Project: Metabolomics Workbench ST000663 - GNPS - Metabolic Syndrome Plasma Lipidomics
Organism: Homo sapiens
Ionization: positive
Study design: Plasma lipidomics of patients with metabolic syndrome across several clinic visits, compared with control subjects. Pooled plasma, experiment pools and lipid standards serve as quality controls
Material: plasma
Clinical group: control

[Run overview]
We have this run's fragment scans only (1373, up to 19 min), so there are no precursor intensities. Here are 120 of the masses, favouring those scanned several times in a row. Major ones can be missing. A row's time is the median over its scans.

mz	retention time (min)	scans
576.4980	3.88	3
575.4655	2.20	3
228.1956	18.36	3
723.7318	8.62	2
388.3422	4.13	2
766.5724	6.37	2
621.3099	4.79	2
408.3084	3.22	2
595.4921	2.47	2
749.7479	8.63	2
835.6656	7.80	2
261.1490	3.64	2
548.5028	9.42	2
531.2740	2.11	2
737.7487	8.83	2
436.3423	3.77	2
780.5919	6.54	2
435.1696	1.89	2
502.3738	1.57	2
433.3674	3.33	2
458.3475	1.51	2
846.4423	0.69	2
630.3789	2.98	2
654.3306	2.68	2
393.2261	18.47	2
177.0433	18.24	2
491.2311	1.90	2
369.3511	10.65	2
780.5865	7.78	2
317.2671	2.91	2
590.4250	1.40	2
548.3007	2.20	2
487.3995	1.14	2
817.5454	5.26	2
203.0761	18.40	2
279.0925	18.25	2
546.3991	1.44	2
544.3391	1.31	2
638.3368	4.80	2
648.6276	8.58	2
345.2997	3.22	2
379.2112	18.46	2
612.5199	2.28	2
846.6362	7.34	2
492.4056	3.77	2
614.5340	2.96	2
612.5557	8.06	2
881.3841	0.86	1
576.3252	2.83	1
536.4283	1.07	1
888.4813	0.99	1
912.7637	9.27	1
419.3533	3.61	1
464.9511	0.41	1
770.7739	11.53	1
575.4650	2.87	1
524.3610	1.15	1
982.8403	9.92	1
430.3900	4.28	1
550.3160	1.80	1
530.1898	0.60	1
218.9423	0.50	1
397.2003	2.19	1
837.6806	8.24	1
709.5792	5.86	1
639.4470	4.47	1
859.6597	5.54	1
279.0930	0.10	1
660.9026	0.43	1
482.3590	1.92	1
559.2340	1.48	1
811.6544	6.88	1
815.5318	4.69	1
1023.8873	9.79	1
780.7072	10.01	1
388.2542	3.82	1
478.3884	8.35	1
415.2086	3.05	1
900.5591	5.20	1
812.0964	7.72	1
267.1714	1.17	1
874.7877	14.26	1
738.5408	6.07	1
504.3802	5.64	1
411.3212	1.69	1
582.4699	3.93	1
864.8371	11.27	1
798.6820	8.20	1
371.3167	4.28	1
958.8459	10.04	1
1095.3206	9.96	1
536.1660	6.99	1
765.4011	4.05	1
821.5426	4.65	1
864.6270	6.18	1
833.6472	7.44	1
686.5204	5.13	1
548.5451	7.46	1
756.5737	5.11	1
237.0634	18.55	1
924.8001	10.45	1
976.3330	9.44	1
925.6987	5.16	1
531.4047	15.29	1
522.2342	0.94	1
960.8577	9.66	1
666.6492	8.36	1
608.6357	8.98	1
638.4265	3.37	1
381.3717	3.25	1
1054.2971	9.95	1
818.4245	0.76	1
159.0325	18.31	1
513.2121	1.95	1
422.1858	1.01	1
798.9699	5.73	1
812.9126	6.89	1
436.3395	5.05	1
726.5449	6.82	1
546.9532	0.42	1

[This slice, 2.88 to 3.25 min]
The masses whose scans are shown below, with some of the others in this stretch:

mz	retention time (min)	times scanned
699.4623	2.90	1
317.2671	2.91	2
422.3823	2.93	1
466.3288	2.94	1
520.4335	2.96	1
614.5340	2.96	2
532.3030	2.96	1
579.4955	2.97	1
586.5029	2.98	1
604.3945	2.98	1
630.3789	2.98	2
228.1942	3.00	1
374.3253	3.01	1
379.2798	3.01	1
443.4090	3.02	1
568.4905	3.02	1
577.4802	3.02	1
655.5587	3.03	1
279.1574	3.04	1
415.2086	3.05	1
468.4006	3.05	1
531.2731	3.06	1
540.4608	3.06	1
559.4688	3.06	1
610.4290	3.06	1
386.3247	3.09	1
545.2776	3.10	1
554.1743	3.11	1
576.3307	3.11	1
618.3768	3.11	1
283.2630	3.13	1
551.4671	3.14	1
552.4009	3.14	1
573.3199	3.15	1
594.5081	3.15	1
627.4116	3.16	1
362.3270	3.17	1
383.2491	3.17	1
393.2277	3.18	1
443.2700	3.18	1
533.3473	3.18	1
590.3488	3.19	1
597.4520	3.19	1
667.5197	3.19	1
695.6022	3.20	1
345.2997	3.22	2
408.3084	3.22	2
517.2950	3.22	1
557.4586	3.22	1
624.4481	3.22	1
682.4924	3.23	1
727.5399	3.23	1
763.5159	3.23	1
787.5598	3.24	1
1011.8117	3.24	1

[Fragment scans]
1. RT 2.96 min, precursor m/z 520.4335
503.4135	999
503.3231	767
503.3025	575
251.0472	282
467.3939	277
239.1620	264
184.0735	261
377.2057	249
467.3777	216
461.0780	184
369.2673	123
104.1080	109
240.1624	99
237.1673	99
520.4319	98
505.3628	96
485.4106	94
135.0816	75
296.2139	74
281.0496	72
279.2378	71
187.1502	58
Small ions: 135.0816 C9H11O+, 104.1080 C5H14NO+. No formula scored well. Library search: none.

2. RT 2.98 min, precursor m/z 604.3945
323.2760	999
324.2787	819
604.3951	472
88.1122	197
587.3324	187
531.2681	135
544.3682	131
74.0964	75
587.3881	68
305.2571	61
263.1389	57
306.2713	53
Small ions: 88.1122 C5H14N+, 74.0964 C4H12N+. No formula scored well. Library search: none.

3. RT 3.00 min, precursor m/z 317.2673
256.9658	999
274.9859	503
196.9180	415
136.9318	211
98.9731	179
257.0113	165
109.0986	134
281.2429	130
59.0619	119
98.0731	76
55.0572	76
Ion formula C18H37O4+; adduct and structure open. A better scan would help confirm this. Much of the strong signal is not assigned to this ion.

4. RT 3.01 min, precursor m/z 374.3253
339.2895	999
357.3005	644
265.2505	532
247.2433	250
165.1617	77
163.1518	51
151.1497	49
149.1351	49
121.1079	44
Probably MG 18:1, C21H40O4, as [M+NH4]+. (p = 0.88).
Annotated peaks:
  m/z 357.3005 C21H41O4+
  m/z 339.2895 C21H39O3+
  m/z 247.2433 C18H31+

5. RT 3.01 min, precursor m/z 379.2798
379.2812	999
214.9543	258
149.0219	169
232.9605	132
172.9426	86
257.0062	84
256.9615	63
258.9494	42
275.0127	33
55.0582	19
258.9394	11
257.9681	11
Appears at about the same time as scan 4, and the two masses fit one molecule, C21H40O4, as [M+NH4]+ there and [M+Na]+ here. So this ion is probably C21H40NaO4+.

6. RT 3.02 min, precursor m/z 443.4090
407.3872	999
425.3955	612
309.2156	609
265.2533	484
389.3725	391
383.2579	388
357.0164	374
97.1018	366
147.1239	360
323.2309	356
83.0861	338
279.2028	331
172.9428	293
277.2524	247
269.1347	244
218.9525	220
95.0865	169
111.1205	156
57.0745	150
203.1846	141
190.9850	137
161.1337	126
Best ion formula, uncertain: C27H55O4+.

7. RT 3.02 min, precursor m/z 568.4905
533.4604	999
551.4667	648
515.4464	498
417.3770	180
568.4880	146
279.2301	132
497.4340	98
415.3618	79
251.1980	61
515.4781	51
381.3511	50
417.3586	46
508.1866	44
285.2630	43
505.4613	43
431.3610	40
Best ion formula, uncertain: C34H66NO5+. (p = 0.58).
Annotated peaks:
  m/z 568.4880 C34H66NO5+ (precursor)
  m/z 551.4667 C34H63O5+
  m/z 533.4604 C34H61O4+
  m/z 515.4464 C34H59O3+
  m/z 505.4613 C33H61O3+
  m/z 497.4340 C34H57O2+
  m/z 417.3586 C24H49O5+

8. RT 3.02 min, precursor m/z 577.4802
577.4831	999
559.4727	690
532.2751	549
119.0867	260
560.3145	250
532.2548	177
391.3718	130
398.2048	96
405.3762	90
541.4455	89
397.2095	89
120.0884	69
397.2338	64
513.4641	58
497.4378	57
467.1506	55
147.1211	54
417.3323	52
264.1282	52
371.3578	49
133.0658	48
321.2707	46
Best ion formula, uncertain: C36H65O5+.

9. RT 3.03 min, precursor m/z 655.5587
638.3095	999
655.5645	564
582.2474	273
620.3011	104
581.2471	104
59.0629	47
Best ion formula, uncertain: C38H75N2O6+. Another ion of the same compound would help confirm this. Much of the strong signal is not assigned to this ion.

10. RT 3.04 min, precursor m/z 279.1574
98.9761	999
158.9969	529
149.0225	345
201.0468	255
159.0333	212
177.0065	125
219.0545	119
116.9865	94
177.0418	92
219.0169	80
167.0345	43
Reads as calcium adduct ion (CaC10H27N2O4+). (p = 0.73)

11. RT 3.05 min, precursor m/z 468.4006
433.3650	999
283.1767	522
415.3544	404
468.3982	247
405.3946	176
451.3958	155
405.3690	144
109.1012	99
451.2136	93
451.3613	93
Precursor loses H2O + NH3 to 433.3650. Small ions: 109.1012 C8H13+. No formula scored well. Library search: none.

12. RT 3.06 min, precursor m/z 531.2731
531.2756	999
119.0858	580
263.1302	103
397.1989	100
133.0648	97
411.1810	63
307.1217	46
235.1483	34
Best ion formula, uncertain: C33H39O6+. Another ion of the same compound would help confirm this. (p = 0.70).
Annotated peaks:
  m/z 531.2756 C33H39O6+ (precursor)
  m/z 411.1810 C24H27O6+
  m/z 235.1483 C18H19+
  m/z 133.0648 C9H9O+
  m/z 119.0858 C9H11+

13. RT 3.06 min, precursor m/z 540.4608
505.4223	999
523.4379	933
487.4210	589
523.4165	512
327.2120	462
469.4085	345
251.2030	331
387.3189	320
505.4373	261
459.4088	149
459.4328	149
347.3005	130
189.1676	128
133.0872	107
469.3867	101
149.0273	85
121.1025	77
Best ion formula, uncertain: C32H62NO5+. A better scan would help confirm this.

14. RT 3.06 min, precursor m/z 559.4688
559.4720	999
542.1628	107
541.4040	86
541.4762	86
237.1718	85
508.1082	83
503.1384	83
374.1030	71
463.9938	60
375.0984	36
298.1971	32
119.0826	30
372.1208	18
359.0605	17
Best ion formula, uncertain: C36H63O4+. A better scan would help confirm this.

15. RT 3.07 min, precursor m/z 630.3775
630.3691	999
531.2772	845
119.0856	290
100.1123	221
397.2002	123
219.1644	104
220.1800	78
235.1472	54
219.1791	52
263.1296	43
Small ions: 119.0856 C9H11+, 100.1123 C6H14N+. No formula scored well. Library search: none.

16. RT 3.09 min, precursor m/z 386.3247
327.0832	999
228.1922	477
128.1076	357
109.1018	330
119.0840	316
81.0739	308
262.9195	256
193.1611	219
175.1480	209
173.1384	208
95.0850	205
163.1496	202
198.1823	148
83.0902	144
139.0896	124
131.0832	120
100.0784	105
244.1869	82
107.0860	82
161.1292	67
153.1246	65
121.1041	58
Small ions: 128.1076 C7H14NO+, 109.1018 C8H13+, 107.0860 C8H11+, 95.0850 C7H11+. No formula scored well. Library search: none.

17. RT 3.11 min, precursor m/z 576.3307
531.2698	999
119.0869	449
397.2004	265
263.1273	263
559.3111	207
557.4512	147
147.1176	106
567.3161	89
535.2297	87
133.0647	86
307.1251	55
Small ions: 147.1176 C11H15+. Ranked ion formulas (unconfirmed): C28H51NO9P+ 0.15. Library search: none.

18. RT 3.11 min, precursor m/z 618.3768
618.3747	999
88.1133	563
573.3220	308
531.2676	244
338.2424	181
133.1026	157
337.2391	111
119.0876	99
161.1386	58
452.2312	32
Precursor loses C2H7N to 573.3220. Small ions: 88.1133 C5H14N+. No formula scored well. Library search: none.

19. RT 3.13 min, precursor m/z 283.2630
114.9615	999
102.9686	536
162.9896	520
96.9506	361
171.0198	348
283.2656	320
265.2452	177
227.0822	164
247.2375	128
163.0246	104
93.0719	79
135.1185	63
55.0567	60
Best ion formula, uncertain: C18H35O2+. May be an in-source fragment. Much of the strong signal is not assigned to this ion.

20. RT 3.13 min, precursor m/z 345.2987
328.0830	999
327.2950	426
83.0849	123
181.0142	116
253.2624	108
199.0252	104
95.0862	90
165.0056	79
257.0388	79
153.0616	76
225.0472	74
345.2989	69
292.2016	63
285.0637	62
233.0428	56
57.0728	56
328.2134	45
Ion formula C20H41O4+; adduct and structure open. A better scan would help confirm this. Much of the strong signal is not assigned to this ion.

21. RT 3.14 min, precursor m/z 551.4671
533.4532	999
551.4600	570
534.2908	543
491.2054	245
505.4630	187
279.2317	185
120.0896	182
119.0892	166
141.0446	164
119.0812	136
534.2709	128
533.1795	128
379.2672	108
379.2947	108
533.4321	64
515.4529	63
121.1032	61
Best ion formula, uncertain: C34H63O5+. A better scan would help confirm this.

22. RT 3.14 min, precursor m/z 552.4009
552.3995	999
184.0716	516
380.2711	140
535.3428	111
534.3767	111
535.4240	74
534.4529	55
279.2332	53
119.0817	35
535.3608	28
Ion formula C28H59NO7P+; adduct and structure open.

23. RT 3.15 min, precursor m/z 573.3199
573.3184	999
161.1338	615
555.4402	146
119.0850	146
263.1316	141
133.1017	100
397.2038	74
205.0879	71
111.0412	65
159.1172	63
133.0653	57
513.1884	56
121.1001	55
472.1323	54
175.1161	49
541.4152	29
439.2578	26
Small ions: 161.1338 C12H17+, 159.1172 C12H15+, 133.1017 C10H13+, 119.0850 C9H11+. No formula scored well. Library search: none.

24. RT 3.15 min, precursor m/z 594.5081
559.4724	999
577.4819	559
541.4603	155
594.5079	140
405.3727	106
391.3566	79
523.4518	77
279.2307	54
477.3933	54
C36H68NO5+; most likely C36H64O5 as [M+NH4]+. No structure assigned. (p = 0.87).
Annotated peaks:
  m/z 594.5079 C36H68NO5+ (precursor)
  m/z 577.4819 C36H65O5+
  m/z 559.4724 C36H63O4+
  m/z 541.4603 C36H61O3+
  m/z 523.4518 C36H59O2+
  m/z 477.3933 C30H53O4+
  m/z 405.3727 C27H49O2+
  m/z 391.3566 C26H47O2+
  m/z 279.2307 C18H31O2+

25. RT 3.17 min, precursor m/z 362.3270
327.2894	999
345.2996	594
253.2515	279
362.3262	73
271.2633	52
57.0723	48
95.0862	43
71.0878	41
Probably MG 17:0, C20H40O4, as [M+NH4]+. (p = 0.83).
Annotated peaks:
  m/z 362.3262 C20H44NO4+ (precursor)
  m/z 345.2996 C20H41O4+
  m/z 327.2894 C20H39O3+
  m/z 271.2633 C17H35O2+
  m/z 253.2515 C17H33O+
  m/z 95.0862 C7H11+

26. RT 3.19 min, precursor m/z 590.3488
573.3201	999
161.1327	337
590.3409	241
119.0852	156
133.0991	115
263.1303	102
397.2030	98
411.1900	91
Small ions: 161.1327 C12H17+, 119.0852 C9H11+. No formula scored well. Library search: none.

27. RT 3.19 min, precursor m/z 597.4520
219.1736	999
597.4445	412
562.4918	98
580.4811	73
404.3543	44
Best ion formula, uncertain: C36H62NaO5+. Another ion of the same compound would help confirm this. (p = 0.62)

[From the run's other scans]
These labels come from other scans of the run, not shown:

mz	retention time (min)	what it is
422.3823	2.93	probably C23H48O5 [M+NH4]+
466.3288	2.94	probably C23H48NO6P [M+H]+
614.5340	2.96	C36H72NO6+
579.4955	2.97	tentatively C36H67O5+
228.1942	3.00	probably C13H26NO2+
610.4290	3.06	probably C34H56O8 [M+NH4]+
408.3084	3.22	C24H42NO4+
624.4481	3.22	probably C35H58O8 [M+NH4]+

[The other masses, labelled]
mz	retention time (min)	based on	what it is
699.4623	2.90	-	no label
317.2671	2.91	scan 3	probably C18H37O4+ (the spectrum may be mixed)
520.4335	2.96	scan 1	no label
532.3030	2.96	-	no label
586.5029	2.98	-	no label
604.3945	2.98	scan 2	no label
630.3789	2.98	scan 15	no label
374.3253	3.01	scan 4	likely MG 18:1, C21H40O4 [M+NH4]+
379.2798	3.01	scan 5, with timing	probably [M+Na]+ of the molecule that gives 374.3253 (likely MG 18:1)
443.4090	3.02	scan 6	tentatively C27H55O4+
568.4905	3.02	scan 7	tentatively C34H66NO5+
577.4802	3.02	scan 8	tentatively C36H65O5+
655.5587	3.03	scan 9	tentatively C38H75N2O6+ (the spectrum may be mixed)
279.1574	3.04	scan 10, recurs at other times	probably a calcium adduct ion (perhaps background, or a peak's tail)
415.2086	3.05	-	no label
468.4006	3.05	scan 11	no label
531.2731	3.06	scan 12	tentatively C33H39O6+
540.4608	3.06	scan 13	tentatively C32H62NO5+
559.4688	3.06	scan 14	tentatively C36H63O4+
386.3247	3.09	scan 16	no label
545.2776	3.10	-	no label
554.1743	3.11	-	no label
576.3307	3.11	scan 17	no label
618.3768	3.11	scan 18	no label
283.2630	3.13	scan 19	tentatively C18H35O2+ (the spectrum may be mixed)
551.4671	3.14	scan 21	tentatively C34H63O5+
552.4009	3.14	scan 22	probably C28H59NO7P+
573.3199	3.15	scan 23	no label
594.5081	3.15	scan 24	probably C36H64O5 [M+NH4]+
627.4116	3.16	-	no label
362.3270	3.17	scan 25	likely MG 17:0, C20H40O4 [M+NH4]+
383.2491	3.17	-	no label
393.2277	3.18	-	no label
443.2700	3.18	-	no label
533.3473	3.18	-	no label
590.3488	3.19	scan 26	no label
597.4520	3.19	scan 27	tentatively C36H62NaO5+
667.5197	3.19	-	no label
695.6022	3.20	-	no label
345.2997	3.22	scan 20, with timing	probably [M+H]+ of the molecule that gives 362.3270 (likely MG 17:0)
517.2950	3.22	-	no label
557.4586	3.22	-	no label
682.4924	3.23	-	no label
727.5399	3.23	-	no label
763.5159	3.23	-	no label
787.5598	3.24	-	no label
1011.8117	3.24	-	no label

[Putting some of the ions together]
- At 3.01 min, 2 masses probably come from one molecule, likely MG 18:1 (C21H40O4): 374.3253 [M+NH4]+ and 379.2798 [M+Na]+.
- At 3.17 min, 2 masses probably come from one molecule, likely MG 17:0 (C20H40O4): 362.3270 [M+NH4]+ and 345.2997 [M+H]+.